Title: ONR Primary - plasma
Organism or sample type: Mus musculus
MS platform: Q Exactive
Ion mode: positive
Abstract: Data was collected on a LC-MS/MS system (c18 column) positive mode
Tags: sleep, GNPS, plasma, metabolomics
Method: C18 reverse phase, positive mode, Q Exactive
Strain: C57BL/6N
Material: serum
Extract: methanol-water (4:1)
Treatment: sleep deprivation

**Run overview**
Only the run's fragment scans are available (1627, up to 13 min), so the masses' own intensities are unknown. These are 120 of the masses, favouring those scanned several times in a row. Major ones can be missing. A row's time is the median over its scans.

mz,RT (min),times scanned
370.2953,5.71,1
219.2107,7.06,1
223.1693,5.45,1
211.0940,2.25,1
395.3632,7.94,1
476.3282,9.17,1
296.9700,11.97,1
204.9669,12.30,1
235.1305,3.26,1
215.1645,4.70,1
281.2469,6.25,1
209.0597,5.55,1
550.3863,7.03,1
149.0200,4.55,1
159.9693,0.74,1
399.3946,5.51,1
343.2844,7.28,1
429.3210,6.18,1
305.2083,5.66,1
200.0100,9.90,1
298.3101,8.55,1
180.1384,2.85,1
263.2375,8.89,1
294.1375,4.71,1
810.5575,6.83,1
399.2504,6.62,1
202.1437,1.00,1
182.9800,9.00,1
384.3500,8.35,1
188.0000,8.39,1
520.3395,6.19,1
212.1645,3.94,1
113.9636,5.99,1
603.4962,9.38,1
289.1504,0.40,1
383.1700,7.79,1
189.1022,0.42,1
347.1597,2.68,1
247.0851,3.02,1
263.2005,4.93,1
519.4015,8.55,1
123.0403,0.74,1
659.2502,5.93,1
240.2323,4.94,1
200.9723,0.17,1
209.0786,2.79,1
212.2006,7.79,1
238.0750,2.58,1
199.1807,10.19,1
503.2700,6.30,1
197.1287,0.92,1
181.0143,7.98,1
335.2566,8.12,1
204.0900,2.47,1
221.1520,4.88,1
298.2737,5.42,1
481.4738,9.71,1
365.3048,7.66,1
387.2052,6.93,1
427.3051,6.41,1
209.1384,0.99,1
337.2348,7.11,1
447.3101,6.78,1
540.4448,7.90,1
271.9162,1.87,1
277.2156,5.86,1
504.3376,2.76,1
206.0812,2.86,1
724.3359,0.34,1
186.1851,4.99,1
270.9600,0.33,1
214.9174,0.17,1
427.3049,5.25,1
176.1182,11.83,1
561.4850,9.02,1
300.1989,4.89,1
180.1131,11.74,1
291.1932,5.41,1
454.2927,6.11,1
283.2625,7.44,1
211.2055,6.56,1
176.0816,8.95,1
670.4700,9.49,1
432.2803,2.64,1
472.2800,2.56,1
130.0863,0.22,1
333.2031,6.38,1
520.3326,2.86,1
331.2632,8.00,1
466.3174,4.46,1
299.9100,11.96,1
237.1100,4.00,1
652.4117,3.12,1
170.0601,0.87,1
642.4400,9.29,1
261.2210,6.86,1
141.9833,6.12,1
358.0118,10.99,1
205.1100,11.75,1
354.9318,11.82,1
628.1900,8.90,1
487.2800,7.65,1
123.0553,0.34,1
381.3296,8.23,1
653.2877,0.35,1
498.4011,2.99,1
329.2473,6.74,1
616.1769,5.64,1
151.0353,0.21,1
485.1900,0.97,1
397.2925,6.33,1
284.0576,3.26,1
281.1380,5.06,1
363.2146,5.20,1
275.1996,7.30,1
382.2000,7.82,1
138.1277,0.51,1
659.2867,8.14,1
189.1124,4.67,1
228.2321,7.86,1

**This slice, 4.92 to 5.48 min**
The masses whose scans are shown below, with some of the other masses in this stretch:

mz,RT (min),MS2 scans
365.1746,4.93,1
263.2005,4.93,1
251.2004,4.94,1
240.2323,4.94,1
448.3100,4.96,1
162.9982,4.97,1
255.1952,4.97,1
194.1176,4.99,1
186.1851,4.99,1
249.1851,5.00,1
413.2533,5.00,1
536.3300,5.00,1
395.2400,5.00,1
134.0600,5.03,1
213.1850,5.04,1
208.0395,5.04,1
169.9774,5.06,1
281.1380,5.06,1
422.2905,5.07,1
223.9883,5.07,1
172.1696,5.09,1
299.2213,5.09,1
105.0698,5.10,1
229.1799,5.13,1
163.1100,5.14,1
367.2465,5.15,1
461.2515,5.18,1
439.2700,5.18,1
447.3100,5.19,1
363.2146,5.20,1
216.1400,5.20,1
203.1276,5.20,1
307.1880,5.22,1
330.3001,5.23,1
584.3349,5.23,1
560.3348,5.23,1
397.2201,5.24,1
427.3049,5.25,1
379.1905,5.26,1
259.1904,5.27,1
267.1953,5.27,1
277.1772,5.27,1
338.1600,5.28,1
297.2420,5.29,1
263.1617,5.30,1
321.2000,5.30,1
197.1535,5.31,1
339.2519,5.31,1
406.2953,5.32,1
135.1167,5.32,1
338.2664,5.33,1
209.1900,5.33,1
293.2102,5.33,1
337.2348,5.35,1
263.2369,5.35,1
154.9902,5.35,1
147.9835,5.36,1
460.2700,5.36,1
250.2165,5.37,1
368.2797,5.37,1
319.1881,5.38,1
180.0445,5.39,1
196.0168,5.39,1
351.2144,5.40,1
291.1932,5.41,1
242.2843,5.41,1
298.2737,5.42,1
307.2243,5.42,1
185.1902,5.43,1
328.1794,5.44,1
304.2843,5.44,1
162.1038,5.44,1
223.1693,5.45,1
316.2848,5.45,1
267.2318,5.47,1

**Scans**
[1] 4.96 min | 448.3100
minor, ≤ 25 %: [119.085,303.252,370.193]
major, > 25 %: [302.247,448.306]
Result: Candidate ion formulas, none certain: C23H46NO5S+, score 0.09. Low-mass fragments fit 119.085 C9H11+.

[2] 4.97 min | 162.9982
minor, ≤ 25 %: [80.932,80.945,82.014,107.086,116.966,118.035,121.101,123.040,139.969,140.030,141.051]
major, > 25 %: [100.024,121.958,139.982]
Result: No confident match or formula.

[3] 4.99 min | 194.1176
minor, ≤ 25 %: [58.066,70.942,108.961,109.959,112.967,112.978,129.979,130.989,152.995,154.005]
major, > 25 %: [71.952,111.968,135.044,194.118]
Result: C11H16NO2+; most likely C11H16NO2 as [M]+. No structure assigned.

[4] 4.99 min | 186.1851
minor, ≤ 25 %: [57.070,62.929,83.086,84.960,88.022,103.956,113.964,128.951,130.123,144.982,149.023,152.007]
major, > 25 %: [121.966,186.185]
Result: Best ion formula, uncertain: C11H24NO+.

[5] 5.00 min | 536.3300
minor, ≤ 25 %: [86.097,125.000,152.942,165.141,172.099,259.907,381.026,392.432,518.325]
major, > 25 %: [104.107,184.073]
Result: Candidate ion formulas, none certain: C24H52NNaO8P+, score 0.19. Low-mass fragments fit 104.107 C5H14NO+, 86.097 C5H12N+.

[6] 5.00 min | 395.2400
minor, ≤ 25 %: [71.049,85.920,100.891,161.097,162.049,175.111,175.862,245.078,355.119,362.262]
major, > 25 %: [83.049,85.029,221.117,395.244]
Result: Low-mass fragments fit 85.029 C4H5O2+, 83.049 C5H7O+, 71.049 C4H7O+.

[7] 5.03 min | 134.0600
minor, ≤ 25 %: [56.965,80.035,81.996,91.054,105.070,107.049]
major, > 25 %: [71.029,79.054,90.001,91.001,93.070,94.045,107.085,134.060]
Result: Best ion formula, uncertain: C8H8NO+. Some main peaks are unassigned, so the spectrum may be mixed.

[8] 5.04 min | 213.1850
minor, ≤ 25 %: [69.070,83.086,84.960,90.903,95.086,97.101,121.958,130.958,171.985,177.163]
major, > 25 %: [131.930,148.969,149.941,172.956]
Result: Best ion formula, uncertain: C13H25O2+. Some main peaks are unassigned, so the spectrum may be mixed.

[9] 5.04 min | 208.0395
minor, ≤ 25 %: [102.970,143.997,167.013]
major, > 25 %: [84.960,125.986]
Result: Reads as calcium adduct ion (CaC7H10N3O2+). Confidence 0.80.

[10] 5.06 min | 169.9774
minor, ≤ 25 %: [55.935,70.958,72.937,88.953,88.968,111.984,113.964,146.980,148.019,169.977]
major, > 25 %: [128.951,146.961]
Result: Reads as inorganic or metal-containing ion. Confidence 0.80.

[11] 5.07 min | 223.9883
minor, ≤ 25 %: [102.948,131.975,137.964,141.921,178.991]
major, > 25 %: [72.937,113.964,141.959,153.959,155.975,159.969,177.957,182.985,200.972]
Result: Reads as inorganic or metal-containing ion. Confidence 0.80.

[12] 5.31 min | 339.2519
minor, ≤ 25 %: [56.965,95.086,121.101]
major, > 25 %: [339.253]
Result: Best ion formula, uncertain: C20H35O4+. Confidence 0.61.
Peaks: m/z 339.253 precursor; m/z 121.101 C9H13+; m/z 95.086 C7H11+
Structure candidates for C20H34O4 [M+H]+, most likely first: CC(=CC(=O)O)CCC1(C)C(C)CCC2(C)C1CCC(O)C2(C)O, p=12%; none of these, p=88%

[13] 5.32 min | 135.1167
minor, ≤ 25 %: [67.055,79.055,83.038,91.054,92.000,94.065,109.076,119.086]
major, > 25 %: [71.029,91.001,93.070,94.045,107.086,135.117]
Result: Ion formula C10H15+; adduct and structure open.

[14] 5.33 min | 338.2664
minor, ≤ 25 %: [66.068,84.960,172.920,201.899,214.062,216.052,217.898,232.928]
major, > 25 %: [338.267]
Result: Best ion formula, uncertain: C18H37NNaO3+. Another ion of the same compound would help confirm this.

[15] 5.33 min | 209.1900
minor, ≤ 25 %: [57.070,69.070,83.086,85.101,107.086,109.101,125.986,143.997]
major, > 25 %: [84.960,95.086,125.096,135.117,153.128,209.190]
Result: Ion formula C14H25O+; adduct and structure open. Confidence 0.97.
Peaks: m/z 209.190 precursor; m/z 153.128 C10H17O+ (loss of C4H8); m/z 135.117 C10H15+ (loss of C4H10O); m/z 125.096 C8H13O+ (loss of C6H12); m/z 109.101 C8H13+ (loss of C6H12O); m/z 107.086 C8H11+ (loss of C6H14O); m/z 95.086 C7H11+ (loss of C7H14O); m/z 85.101 C6H13+ (loss of C8H12O); m/z 83.086 C6H11+ (loss of C8H14O); m/z 69.070 C5H9+ (loss of C9H16O); m/z 57.070 C4H9+ (loss of C10H16O)

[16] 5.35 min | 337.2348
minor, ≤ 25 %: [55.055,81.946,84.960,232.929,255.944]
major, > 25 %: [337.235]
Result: Best ion formula, uncertain: C18H34NaO4+. A better scan would help confirm this.

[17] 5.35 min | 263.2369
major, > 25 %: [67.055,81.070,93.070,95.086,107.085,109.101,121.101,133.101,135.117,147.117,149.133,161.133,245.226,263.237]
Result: Ion formula C18H31O+; adduct and structure open. Confidence 1.00. Likely class: Fatty Acyls.
Peaks: m/z 263.237 precursor; m/z 245.226 C18H29+ (loss of H2O); m/z 161.133 C12H17+ (loss of C6H14O); m/z 149.133 C11H17+ (loss of C7H14O); m/z 147.117 C11H15+ (loss of C7H16O); m/z 135.117 C10H15+ (loss of C8H16O); m/z 133.101 C10H13+ (loss of C8H18O); m/z 121.101 C9H13+ (loss of C9H18O); m/z 109.101 C8H13+ (loss of C10H18O); m/z 107.085 C8H11+ (loss of C10H20O); m/z 95.086 C7H11+ (loss of C11H20O); m/z 93.070 C7H9+ (loss of C11H22O); m/z 81.070 C6H9+ (loss of C12H22O); m/z 67.055 C5H7+ (loss of C13H24O)

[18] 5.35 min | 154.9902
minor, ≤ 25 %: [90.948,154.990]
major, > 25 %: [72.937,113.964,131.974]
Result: Reads as inorganic or metal-containing ion. Confidence 0.80.

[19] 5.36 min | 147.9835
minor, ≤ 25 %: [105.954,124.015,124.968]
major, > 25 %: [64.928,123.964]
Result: Reads as inorganic or metal-containing ion. Confidence 0.80.

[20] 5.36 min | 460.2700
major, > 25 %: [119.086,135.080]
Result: Candidate ion formulas, none certain: C26H38NO6+, score 0.76. Under C26H38NO6+: assigned ions: 135.080 C9H11O+, 119.086 C9H11+.

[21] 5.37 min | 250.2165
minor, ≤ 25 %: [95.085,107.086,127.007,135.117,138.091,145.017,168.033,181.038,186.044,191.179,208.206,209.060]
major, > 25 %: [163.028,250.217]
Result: Ion formula C16H28NO+; adduct and structure open. Another ion of the same compound would help confirm this.

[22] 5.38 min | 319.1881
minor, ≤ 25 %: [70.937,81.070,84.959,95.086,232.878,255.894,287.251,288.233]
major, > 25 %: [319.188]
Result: Best ion formula, uncertain: C17H28NaO4+. Another ion of the same compound would help confirm this.

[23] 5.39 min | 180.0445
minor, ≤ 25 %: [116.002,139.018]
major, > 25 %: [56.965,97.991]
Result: Reads as calcium adduct ion (CaC6H10N3O+). Confidence 0.94.

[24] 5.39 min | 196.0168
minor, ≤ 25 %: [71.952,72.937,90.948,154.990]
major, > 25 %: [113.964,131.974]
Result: Reads as inorganic or metal-containing ion. Confidence 0.80.

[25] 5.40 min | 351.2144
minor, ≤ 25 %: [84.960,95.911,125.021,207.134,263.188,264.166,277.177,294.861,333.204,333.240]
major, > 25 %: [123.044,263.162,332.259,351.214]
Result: C18H32NaO5+; most likely C18H32O5 as [M+Na]+. No structure assigned. Confidence 0.90.
Peaks: m/z 351.214 precursor; m/z 333.204 C18H30NaO4+ (loss of H2O); m/z 277.177 C15H26NaO3+ (loss of C3H6O2); m/z 263.162 C14H24NaO3+ (loss of C4H8O2); m/z 125.021 C4H6NaO3+; m/z 123.044 C7H7O2+

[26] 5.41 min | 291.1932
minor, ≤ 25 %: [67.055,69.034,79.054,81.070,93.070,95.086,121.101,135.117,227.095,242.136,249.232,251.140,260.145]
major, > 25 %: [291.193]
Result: Best ion formula, uncertain: C16H28NaO3+.

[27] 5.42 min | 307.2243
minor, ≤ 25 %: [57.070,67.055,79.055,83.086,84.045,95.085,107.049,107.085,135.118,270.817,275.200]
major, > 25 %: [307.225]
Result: Low-mass fragments fit 107.085 C8H11+, 95.085 C7H11+, 84.045 C4H6NO+, 83.086 C6H11+, 79.055 C6H7+, 67.055 C5H7+, 57.070 C4H9+.

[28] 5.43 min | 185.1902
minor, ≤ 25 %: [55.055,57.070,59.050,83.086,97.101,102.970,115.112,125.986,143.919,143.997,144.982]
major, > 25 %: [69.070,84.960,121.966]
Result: Best ion formula, uncertain: C12H25O+. Some main peaks are unassigned, so the spectrum may be mixed.

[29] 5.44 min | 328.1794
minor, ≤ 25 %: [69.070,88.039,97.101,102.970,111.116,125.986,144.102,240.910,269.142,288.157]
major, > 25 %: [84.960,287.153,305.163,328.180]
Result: Low-mass fragments fit 144.102 C7H14NO2+, 111.116 C8H15+, 97.101 C7H13+, 88.039 C3H6NO2+, 69.070 C5H9+.

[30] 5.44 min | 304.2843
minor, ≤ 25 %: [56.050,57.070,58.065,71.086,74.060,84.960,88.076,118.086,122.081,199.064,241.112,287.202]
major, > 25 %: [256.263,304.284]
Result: Tentatively N,N-bis(2-hydroxyethyl)tridecan-1-amine oxide, CCCCCCCCCCCCC[N+]([O-])(CCO)CCO or a related isomer (C17H37NO3, [M+H]+). Confidence 0.52. Likely class: Organonitrogen compounds.
Peaks: m/z 304.284 precursor; m/z 256.263 C16H34NO+ (loss of CH4O2); m/z 122.081 C4H12NO3+ (loss of C13H26); m/z 118.086 C5H12NO2+ (loss of C12H26O); m/z 88.076 C4H10NO+; m/z 74.060 C3H8NO+; m/z 71.086 C5H11+; m/z 58.065 C3H8N+; m/z 57.070 C4H9+; m/z 56.050 C3H6N+

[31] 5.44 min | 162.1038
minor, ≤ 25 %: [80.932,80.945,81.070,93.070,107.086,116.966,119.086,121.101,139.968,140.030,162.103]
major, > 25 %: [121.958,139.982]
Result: Low-mass fragments fit 121.101 C9H13+, 119.086 C9H11+, 107.086 C8H11+, 93.070 C7H9+, 81.070 C6H9+.

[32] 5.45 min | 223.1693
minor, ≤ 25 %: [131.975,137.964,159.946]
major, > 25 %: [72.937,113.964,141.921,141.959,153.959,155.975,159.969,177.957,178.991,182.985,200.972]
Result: Best ion formula, uncertain: C14H23O2+. A better scan would help confirm this. Some main peaks are unassigned, so the spectrum may be mixed.

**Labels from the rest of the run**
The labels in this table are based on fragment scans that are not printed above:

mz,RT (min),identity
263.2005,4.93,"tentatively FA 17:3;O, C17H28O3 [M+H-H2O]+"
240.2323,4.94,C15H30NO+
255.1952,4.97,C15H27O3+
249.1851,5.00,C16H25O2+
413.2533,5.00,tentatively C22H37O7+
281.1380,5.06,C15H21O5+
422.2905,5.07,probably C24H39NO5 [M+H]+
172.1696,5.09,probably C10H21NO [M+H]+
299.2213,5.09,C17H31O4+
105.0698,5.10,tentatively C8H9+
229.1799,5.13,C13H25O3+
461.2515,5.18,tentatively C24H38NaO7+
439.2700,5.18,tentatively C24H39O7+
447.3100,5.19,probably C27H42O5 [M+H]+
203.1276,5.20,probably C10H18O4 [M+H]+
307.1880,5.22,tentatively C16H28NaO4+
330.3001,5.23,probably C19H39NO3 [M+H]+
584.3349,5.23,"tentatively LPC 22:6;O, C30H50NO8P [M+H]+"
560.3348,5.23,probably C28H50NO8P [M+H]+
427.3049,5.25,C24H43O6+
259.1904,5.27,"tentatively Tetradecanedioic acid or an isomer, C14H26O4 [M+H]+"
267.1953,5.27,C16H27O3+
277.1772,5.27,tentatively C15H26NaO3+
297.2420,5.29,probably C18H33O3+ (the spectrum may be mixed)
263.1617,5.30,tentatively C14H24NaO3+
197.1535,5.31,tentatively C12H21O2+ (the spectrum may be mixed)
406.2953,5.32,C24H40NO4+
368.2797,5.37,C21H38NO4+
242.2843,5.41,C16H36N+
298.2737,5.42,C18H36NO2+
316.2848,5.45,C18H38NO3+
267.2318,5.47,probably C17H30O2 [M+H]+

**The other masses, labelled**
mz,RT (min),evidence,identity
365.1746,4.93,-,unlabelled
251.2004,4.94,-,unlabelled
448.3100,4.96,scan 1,unlabelled
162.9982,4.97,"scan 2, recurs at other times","unlabelled (perhaps background, or a peak's tail)"
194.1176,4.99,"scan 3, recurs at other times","probably C11H16NO2 [M]+ (perhaps background, or a peak's tail)"
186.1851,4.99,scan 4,tentatively C11H24NO+
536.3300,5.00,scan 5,unlabelled
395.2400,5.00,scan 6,unlabelled
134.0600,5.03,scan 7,tentatively C8H8NO+ (the spectrum may be mixed)
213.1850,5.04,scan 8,tentatively C13H25O2+ (the spectrum may be mixed)
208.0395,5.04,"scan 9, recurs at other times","probably a calcium adduct ion (perhaps background, or a peak's tail)"
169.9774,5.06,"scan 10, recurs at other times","probably an inorganic or metal-containing ion (perhaps background, or a peak's tail)"
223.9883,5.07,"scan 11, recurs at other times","probably an inorganic or metal-containing ion (perhaps background, or a peak's tail)"
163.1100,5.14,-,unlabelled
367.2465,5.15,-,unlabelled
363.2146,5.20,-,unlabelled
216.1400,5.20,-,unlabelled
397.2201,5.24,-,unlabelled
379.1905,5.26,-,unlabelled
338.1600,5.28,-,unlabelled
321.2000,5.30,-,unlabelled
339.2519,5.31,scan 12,tentatively C20H35O4+
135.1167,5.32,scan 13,probably C10H15+
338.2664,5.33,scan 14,tentatively C18H37NNaO3+
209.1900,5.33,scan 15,C14H25O+
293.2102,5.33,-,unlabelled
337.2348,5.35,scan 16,tentatively C18H34NaO4+
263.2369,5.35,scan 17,C18H31O+
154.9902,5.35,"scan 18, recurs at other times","probably an inorganic or metal-containing ion (perhaps background, or a peak's tail)"
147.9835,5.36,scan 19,probably an inorganic or metal-containing ion
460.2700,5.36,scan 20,unlabelled
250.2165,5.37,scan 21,probably C16H28NO+
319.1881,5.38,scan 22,tentatively C17H28NaO4+
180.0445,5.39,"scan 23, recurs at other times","probably a calcium adduct ion (perhaps background, or a peak's tail)"
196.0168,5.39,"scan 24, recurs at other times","probably an inorganic or metal-containing ion (perhaps background, or a peak's tail)"
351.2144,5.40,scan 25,probably C18H32O5 [M+Na]+
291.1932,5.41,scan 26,tentatively C16H28NaO3+
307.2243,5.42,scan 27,unlabelled
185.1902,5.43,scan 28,tentatively C12H25O+ (the spectrum may be mixed)
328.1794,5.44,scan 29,unlabelled
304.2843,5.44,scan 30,"tentatively N,N-bis(2-hydroxyethyl)tridecan-1-amine oxide or an isomer, C17H37NO3 [M+H]+, usually a lab contaminant"
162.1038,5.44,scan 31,unlabelled
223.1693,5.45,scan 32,tentatively C14H23O2+ (the spectrum may be mixed)